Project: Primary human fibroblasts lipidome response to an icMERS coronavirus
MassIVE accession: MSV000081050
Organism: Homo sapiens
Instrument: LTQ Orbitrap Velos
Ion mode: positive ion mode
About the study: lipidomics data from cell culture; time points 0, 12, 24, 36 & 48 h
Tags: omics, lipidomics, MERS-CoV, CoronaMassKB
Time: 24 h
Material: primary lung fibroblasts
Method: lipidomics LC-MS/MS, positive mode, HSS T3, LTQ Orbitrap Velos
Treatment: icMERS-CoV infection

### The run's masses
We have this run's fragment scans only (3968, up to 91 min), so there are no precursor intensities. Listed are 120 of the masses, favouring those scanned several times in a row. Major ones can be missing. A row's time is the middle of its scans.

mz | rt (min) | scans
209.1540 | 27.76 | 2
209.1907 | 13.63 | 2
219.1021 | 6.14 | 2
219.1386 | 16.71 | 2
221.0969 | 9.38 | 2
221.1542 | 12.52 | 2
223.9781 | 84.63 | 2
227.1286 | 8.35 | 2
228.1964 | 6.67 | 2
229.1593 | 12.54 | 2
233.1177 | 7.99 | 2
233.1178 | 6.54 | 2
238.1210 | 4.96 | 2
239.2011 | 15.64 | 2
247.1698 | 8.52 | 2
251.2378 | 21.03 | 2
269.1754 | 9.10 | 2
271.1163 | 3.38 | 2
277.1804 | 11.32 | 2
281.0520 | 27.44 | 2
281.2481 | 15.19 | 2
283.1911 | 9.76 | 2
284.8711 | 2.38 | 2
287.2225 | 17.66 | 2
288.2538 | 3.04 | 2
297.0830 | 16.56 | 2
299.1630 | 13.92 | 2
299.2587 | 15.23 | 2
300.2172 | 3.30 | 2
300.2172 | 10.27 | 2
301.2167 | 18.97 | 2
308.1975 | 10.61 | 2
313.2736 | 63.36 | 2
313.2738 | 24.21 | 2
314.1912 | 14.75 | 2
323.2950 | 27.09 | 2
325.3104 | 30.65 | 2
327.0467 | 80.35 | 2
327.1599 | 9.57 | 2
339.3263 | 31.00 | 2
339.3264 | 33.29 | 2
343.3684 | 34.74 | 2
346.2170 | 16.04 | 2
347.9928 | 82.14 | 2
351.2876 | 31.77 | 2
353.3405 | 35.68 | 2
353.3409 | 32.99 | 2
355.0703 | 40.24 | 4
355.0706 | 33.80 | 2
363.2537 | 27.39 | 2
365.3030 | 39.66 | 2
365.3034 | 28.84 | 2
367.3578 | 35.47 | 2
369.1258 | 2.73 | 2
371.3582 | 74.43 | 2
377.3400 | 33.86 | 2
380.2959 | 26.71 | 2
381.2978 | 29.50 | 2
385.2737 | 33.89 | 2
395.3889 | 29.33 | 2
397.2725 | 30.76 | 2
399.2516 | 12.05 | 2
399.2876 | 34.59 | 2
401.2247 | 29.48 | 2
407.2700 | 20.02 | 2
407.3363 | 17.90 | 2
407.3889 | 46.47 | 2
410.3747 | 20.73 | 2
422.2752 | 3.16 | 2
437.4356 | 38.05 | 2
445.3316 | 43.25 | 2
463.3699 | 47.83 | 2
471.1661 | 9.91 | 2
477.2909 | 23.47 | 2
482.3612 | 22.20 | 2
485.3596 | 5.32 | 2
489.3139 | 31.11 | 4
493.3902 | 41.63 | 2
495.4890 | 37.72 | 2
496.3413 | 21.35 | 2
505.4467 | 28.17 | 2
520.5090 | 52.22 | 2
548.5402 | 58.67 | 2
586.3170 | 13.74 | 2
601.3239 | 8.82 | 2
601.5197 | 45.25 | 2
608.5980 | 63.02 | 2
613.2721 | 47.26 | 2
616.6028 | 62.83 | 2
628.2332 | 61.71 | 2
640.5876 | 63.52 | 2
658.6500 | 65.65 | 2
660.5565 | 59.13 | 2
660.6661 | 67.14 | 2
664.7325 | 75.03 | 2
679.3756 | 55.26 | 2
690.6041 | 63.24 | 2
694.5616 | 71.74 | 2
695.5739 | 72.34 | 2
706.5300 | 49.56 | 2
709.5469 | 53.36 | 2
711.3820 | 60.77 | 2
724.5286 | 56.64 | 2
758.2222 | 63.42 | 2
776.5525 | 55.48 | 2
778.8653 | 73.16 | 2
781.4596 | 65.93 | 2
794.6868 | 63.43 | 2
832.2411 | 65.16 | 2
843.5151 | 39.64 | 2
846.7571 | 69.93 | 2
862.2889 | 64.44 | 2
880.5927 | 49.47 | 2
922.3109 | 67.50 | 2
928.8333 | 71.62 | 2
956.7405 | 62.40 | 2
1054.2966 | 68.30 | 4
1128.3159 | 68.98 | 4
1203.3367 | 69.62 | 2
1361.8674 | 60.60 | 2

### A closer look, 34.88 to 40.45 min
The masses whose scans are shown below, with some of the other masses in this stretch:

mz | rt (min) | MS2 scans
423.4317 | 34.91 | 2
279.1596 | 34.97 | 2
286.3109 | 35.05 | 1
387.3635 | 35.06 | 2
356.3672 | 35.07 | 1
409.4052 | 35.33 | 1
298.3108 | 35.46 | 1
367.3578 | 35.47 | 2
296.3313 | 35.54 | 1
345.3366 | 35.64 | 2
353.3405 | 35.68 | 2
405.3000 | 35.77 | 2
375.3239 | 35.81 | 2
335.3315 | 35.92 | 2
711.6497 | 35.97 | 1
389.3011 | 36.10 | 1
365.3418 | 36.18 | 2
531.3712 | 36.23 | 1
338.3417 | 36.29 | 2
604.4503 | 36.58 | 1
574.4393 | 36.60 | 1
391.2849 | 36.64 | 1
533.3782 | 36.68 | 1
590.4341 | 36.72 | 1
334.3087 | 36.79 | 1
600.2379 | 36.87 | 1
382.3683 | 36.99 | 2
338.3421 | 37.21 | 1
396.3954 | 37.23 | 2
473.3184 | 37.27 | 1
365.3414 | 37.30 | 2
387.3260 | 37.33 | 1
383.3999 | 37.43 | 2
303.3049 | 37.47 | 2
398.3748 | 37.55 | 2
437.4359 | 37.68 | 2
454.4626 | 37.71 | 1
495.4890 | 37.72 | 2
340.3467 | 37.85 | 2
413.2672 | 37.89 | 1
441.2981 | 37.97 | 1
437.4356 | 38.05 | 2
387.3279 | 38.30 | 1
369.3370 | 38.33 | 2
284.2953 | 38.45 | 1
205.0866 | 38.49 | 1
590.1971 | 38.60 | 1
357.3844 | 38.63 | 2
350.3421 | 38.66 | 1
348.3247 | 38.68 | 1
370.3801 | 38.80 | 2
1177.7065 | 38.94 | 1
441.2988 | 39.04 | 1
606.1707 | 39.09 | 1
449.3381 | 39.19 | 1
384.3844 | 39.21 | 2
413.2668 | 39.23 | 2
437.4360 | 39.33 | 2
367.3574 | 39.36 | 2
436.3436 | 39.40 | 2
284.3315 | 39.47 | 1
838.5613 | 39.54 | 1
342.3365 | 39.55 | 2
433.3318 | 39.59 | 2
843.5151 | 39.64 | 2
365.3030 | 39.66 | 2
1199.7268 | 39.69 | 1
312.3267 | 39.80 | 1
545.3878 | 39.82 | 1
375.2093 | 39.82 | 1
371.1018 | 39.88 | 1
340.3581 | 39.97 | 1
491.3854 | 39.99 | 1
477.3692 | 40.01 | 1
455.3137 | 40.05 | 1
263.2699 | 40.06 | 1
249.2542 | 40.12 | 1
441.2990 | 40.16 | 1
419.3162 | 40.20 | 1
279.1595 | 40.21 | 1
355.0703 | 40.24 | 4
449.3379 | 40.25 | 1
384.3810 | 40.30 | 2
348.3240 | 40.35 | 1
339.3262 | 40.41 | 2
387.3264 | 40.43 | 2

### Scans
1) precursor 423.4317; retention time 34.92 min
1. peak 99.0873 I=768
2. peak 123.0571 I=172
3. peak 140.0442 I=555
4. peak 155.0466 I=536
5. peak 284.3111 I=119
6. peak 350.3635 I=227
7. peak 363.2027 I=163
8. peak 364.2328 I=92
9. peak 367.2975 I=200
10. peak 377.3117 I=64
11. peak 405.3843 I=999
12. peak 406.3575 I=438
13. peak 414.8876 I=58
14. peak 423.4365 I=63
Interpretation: Tentative composition C27H55N2O+. A better scan would help confirm this. Much of the strong signal is not assigned to this ion.

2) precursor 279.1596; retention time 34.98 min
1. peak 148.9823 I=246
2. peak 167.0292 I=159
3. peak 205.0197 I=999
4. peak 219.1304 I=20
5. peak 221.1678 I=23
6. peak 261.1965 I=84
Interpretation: Composition C16H23O4+; not identified further. A better scan would help confirm this. Much of the strong signal is not assigned to this ion.

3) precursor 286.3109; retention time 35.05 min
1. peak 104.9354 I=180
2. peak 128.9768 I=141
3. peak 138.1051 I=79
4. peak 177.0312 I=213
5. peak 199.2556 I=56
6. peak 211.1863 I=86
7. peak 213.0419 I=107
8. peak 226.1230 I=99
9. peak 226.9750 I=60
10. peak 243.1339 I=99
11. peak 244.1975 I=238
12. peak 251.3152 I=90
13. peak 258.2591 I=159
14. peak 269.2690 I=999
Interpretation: Tentative composition C18H40NO+.

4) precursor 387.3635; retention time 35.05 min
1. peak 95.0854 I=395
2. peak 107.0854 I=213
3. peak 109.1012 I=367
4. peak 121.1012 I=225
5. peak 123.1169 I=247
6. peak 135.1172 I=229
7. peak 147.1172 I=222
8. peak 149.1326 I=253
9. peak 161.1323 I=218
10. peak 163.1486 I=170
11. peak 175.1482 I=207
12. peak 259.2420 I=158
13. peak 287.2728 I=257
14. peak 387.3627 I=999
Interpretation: Likely formula C27H46O ([M+H]+, ion C27H47O+).
Chance of each structure for C27H46O [M+H]+:
CC(C)CCCC(C)C1CCC2C3CCC4CC(O)CCC4(C)C3=CCC12C 0.11
not listed 0.89
Assigned peaks:
387.3627 C27H47O+ precursor
287.2728 C21H35+ (loss of C6H12O)
259.2420 C19H31+ (loss of C8H16O)
175.1482 C13H19+
163.1486 C12H19+
161.1323 C12H17+
149.1326 C11H17+
147.1172 C11H15+
135.1172 C10H15+
123.1169 C9H15+
121.1012 C9H13+
109.1012 C8H13+
107.0854 C8H11+
95.0854 C7H11+

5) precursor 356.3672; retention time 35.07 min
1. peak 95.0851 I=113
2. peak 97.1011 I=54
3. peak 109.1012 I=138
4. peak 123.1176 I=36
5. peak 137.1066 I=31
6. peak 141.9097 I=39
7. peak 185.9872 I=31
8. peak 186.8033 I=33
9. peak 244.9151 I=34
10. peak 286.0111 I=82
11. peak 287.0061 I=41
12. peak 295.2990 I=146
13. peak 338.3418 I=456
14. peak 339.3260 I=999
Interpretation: By mass alone: 109.1012 C8H13+, 97.1011 C7H13+, 95.0851 C7H11+.

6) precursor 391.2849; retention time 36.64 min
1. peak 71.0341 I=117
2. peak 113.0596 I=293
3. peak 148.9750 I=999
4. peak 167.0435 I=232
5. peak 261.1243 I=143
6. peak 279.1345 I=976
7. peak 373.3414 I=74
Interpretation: Tentative composition C24H39O4+. Much of the strong signal is not assigned to this ion.

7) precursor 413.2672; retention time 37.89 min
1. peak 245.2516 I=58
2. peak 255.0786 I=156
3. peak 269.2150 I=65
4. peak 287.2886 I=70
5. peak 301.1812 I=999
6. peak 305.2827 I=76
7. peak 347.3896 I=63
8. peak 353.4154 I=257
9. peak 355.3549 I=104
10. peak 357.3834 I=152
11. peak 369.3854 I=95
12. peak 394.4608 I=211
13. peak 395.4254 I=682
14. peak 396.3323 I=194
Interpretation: Tentative composition C24H38NaO4+. Much of the strong signal is not assigned to this ion.

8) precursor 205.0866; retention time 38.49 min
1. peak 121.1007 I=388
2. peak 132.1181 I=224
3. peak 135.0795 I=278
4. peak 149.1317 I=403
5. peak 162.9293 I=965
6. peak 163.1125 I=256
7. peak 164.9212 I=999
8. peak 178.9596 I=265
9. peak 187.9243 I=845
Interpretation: Tentative composition C12H13O3+. This spectrum alone may not be enough to confirm it.

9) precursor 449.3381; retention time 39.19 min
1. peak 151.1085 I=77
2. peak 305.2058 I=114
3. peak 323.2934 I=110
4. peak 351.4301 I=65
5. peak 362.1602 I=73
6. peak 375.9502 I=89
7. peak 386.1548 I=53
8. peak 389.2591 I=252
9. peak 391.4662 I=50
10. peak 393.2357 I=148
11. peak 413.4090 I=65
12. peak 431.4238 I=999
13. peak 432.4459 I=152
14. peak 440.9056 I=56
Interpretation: Tentative composition C26H45N2O4+. A better scan would help confirm this. Much of the strong signal is not assigned to this ion.

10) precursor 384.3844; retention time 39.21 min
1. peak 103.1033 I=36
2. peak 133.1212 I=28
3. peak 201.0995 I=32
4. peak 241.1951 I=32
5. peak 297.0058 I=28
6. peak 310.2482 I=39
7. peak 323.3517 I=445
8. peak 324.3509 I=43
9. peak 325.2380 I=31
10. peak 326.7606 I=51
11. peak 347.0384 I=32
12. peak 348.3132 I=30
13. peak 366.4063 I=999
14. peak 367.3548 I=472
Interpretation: Tentative composition C24H50NO2+. Much of the strong signal is not assigned to this ion.

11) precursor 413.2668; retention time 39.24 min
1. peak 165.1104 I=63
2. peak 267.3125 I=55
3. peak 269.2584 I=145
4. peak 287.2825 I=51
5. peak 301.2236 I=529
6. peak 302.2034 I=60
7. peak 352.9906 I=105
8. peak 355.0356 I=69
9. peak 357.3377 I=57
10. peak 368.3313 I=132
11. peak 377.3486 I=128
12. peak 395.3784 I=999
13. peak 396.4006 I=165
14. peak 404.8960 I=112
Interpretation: Tentative composition C24H38NaO4+. A better scan would help confirm this. Much of the strong signal is not assigned to this ion.

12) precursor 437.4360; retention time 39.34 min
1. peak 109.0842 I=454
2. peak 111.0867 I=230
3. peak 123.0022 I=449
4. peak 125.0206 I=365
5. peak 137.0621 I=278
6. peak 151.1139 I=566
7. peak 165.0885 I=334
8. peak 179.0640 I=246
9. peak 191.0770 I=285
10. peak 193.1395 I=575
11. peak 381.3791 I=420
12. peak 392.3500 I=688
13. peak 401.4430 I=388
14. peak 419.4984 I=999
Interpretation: Composition C29H57O2+; not identified further. A better scan would help confirm this. Much of the strong signal is not assigned to this ion.

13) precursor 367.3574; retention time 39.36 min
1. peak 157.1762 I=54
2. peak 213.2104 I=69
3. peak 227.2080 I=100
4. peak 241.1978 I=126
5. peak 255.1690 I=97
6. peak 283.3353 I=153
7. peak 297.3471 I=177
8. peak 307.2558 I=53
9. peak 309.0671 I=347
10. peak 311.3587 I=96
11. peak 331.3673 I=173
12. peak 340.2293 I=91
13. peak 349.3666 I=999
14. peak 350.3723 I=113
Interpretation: Tentative composition C24H47O2+. Much of the strong signal is not assigned to this ion.

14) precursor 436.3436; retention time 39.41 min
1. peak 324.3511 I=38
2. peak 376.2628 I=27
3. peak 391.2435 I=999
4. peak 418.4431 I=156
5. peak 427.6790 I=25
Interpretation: Composition C26H46NO4+; not identified further. A better scan would help confirm this. Much of the strong signal is not assigned to this ion.

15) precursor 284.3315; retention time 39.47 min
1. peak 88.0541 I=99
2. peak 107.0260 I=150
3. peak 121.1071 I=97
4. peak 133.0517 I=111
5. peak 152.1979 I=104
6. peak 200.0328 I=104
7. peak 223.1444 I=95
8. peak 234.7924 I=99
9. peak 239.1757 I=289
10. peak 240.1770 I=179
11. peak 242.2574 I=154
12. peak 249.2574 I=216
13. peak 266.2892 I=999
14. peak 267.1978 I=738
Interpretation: Tentative composition C19H42N+. Much of the strong signal is not assigned to this ion.

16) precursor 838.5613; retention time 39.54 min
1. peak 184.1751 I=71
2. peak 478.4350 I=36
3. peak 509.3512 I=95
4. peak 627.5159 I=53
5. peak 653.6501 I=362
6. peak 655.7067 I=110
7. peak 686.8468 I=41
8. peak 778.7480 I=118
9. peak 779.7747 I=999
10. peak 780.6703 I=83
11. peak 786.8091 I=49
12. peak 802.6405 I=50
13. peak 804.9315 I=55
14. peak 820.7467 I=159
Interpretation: Tentative composition C46H81NO10P+. Much of the strong signal is not assigned to this ion.

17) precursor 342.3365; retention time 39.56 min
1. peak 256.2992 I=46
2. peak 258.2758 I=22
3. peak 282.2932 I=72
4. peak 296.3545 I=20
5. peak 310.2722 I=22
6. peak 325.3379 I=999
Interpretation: Tentative composition C21H44NO2+. A better scan would help confirm this. Much of the strong signal is not assigned to this ion.

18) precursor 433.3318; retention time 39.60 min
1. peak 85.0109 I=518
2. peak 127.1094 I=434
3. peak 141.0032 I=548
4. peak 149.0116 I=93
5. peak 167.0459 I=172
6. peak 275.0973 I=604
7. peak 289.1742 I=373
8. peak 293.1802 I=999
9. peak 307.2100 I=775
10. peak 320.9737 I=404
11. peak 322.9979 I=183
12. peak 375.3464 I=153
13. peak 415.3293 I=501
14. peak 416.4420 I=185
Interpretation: Tentative composition C27H45O4+. Much of the strong signal is not assigned to this ion.

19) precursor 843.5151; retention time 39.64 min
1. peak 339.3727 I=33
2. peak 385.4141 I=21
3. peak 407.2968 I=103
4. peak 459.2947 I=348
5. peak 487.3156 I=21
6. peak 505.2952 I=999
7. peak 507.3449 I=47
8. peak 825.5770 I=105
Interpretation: Tentative composition C46H77NaO10P+.
Assigned peaks:
407.2968 C28H39O2+

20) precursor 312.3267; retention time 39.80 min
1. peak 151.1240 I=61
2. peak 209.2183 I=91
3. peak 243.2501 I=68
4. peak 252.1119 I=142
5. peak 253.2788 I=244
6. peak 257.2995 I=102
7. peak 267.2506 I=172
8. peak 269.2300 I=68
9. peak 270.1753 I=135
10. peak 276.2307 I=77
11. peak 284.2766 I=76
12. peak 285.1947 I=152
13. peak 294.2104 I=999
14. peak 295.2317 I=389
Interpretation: Composition C20H42NO+; not identified further. A better scan would help confirm this.

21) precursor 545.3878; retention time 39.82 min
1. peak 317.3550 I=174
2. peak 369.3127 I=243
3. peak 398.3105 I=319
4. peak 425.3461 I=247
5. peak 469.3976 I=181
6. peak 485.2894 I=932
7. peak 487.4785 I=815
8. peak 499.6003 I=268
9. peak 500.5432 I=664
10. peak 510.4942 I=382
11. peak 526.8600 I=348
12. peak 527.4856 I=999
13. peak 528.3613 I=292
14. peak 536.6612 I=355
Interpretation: Neutral losses: NH3 to 528.3613.

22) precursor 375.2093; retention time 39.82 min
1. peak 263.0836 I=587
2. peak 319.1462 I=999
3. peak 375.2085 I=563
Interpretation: Tentative composition C22H32O3P+. Class: Benzene and substituted derivatives.
Chance of each structure for C22H31O3P [M+H]+:
bis(2-tert-butyl-4-methylphenyl) hydrogen phosphite, Cc1ccc(OP(O)Oc2ccc(C)cc2C(C)(C)C)c(C(C)(C)C)c1 0.07
bis(4-tert-butyl-2-methylphenyl) hydrogen phosphite, Cc1cc(C(C)(C)C)ccc1OP(O)Oc1ccc(C(C)(C)C)cc1C 0.05
not listed 0.88
Assigned peaks:
375.2085 C22H32O3P+ precursor
319.1462 C18H24O3P+ (loss of C4H8)
263.0836 C14H16O3P+ (loss of C8H16)

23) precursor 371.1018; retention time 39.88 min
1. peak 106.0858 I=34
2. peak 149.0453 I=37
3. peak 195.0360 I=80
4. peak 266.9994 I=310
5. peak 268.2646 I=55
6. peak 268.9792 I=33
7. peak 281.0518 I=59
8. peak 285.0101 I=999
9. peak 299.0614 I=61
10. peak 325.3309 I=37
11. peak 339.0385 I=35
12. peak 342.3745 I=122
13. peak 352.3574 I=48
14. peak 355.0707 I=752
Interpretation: Likely siloxane background ion. A better scan would help confirm this.

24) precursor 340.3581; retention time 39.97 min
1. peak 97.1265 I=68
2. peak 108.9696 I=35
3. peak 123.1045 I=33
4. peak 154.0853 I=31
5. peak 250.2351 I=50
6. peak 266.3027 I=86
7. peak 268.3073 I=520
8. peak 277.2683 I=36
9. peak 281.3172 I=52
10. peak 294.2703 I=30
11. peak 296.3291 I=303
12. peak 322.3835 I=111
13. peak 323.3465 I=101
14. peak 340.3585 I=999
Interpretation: Tentative composition C22H46NO+. A better scan would help confirm this.

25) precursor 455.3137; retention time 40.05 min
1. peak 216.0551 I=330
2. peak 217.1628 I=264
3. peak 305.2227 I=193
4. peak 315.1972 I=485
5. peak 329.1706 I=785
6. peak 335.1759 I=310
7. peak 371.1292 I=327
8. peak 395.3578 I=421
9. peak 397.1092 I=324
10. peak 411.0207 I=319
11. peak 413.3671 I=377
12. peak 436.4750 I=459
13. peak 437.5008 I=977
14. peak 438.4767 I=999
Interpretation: Tentative composition C27H44NaO4+. A better scan would help confirm this.

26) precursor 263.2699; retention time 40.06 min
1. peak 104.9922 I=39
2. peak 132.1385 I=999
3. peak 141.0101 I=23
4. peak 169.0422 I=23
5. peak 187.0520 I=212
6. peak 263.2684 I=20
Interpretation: Tentative composition C14H35N2O2+. A better scan would help confirm this.
Assigned peaks:
263.2684 C14H35N2O2+ precursor
132.1385 C7H18NO+ (loss of C7H17NO)

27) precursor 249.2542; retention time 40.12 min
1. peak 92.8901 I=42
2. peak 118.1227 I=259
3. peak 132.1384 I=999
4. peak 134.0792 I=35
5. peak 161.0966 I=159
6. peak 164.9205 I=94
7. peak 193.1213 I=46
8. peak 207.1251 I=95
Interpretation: By mass alone: 132.1384 C7H18NO+, 118.1227 C6H16NO+.

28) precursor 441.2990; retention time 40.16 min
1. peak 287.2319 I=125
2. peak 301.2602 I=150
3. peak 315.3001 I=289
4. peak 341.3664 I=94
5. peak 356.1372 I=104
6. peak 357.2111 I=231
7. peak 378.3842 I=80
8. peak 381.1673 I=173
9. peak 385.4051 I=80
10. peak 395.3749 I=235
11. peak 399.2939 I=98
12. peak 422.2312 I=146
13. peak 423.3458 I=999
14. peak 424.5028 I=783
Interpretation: Tentative composition C26H42NaO4+. Another ion of the same compound would help confirm this. Much of the strong signal is not assigned to this ion.

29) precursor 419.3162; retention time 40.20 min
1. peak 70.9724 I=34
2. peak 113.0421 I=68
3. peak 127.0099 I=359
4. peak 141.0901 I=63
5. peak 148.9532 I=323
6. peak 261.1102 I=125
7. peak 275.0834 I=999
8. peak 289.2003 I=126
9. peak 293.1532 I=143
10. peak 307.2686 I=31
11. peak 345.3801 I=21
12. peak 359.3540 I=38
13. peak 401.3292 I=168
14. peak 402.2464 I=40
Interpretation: Composition C26H43O4+; not identified further. A better scan would help confirm this. Much of the strong signal is not assigned to this ion.

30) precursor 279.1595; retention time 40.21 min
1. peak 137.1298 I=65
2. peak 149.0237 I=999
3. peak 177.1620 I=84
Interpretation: Likely formula C16H22O4 ([M+H]+, ion C16H23O4+).
Assigned peaks:
149.0237 C8H5O3+ (loss of C8H18O)

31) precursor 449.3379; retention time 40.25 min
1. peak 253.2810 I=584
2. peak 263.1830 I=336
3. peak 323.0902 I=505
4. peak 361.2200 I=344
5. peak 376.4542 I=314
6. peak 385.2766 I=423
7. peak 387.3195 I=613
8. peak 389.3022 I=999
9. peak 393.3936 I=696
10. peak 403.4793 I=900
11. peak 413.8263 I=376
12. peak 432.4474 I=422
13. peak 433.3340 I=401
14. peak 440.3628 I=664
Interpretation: Tentative composition C26H45N2O4+. A better scan would help confirm this. Much of the strong signal is not assigned to this ion.

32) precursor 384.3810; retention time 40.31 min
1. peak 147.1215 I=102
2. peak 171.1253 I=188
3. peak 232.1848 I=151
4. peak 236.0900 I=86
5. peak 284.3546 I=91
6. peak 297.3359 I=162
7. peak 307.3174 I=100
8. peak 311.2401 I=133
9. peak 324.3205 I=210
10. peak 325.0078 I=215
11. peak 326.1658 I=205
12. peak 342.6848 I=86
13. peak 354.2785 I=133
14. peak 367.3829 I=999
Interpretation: No confident match or formula.

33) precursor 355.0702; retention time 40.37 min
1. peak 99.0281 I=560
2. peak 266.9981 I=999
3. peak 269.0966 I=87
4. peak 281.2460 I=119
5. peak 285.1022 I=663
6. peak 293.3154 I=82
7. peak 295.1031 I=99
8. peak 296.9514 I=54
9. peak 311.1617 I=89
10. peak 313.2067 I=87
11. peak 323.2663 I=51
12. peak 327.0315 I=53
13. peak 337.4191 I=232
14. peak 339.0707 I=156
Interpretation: Likely siloxane background ion. A better scan would help confirm this.

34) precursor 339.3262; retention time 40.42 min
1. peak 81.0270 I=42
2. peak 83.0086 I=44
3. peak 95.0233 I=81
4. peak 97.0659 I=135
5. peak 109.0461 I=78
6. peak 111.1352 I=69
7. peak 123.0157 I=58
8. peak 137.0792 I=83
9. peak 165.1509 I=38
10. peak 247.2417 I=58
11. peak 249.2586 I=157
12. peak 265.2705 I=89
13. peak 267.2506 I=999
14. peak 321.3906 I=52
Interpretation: Tentative composition C22H43O2+. Much of the strong signal is not assigned to this ion.

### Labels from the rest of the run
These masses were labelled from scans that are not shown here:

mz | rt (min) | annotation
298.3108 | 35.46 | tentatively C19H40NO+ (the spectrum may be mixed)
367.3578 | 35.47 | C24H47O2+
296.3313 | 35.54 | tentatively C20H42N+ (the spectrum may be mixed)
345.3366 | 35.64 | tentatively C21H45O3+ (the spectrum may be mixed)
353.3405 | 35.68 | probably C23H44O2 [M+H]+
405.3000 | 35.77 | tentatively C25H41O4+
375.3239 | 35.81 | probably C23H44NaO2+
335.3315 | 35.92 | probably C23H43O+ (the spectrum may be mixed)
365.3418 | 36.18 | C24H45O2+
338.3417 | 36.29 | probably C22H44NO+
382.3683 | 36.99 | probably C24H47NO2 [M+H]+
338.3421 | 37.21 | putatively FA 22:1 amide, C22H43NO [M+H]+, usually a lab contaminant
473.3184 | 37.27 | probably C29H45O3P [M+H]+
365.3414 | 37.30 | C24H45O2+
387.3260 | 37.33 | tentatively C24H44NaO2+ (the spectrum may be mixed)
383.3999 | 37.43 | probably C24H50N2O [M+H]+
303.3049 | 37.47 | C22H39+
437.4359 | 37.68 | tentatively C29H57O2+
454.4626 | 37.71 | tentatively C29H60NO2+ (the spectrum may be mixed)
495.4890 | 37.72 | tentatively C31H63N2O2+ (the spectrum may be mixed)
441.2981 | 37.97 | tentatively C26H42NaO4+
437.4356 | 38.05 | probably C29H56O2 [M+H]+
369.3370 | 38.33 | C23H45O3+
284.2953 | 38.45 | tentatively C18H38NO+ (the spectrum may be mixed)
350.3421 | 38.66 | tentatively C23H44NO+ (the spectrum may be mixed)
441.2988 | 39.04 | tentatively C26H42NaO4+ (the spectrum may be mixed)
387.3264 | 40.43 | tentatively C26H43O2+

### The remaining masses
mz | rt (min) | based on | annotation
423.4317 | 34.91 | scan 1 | tentatively C27H55N2O+ (the spectrum may be mixed)
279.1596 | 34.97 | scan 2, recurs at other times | probably C16H23O4+ (the spectrum may be mixed) (perhaps background, or a peak's tail)
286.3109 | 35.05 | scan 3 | tentatively C18H40NO+
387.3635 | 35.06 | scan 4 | probably C27H46O [M+H]+
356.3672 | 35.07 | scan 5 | no label
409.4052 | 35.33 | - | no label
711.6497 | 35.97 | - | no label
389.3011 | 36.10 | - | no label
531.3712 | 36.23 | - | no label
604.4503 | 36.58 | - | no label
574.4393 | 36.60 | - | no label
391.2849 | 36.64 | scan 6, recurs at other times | tentatively C24H39O4+ (the spectrum may be mixed) (perhaps background, or a peak's tail)
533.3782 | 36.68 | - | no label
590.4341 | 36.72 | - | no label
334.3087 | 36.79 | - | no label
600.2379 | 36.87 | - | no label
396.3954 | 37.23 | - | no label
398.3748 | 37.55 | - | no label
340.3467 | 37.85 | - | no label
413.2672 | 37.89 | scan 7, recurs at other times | tentatively C24H38NaO4+ (the spectrum may be mixed) (perhaps background, or a peak's tail)
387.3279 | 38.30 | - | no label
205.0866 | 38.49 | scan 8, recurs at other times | tentatively C12H13O3+ (perhaps background, or a peak's tail)
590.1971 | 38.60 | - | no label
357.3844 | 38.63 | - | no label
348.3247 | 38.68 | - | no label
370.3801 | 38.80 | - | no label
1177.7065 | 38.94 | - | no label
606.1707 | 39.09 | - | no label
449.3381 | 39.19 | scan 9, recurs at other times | tentatively C26H45N2O4+ (the spectrum may be mixed) (perhaps background, or a peak's tail)
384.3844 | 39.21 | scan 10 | tentatively C24H50NO2+ (the spectrum may be mixed)
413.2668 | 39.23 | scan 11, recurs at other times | tentatively C24H38NaO4+ (the spectrum may be mixed) (perhaps background, or a peak's tail)
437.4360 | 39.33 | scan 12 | probably C29H57O2+ (the spectrum may be mixed)
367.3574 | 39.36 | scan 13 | tentatively C24H47O2+ (the spectrum may be mixed)
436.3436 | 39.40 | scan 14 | probably C26H46NO4+ (the spectrum may be mixed)
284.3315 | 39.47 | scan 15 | tentatively C19H42N+ (the spectrum may be mixed)
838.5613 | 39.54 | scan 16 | tentatively C46H81NO10P+ (the spectrum may be mixed)
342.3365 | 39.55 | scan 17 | tentatively C21H44NO2+ (the spectrum may be mixed)
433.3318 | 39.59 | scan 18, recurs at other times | tentatively C27H45O4+ (the spectrum may be mixed) (perhaps background, or a peak's tail)
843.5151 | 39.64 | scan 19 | tentatively C46H77NaO10P+
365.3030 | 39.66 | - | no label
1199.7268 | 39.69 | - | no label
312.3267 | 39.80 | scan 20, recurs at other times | probably C20H42NO+ (perhaps background, or a peak's tail)
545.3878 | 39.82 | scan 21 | no label
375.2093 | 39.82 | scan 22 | tentatively C22H32O3P+
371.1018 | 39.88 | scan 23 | probably a siloxane background ion
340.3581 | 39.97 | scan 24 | tentatively C22H46NO+
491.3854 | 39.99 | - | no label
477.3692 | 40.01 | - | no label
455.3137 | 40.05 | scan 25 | tentatively C27H44NaO4+
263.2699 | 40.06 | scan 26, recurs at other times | tentatively C14H35N2O2+ (perhaps background, or a peak's tail)
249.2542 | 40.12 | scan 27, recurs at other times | no label (perhaps background, or a peak's tail)
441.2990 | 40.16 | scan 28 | tentatively C26H42NaO4+ (the spectrum may be mixed)
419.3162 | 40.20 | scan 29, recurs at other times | probably C26H43O4+ (the spectrum may be mixed) (perhaps background, or a peak's tail)
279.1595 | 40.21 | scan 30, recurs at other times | probably C16H22O4 [M+H]+ (perhaps background, or a peak's tail)
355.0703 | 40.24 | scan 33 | probably a siloxane background ion
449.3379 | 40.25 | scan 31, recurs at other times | tentatively C26H45N2O4+ (the spectrum may be mixed) (perhaps background, or a peak's tail)
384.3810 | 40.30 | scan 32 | no label
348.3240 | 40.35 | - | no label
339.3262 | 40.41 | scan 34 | tentatively C22H43O2+ (the spectrum may be mixed)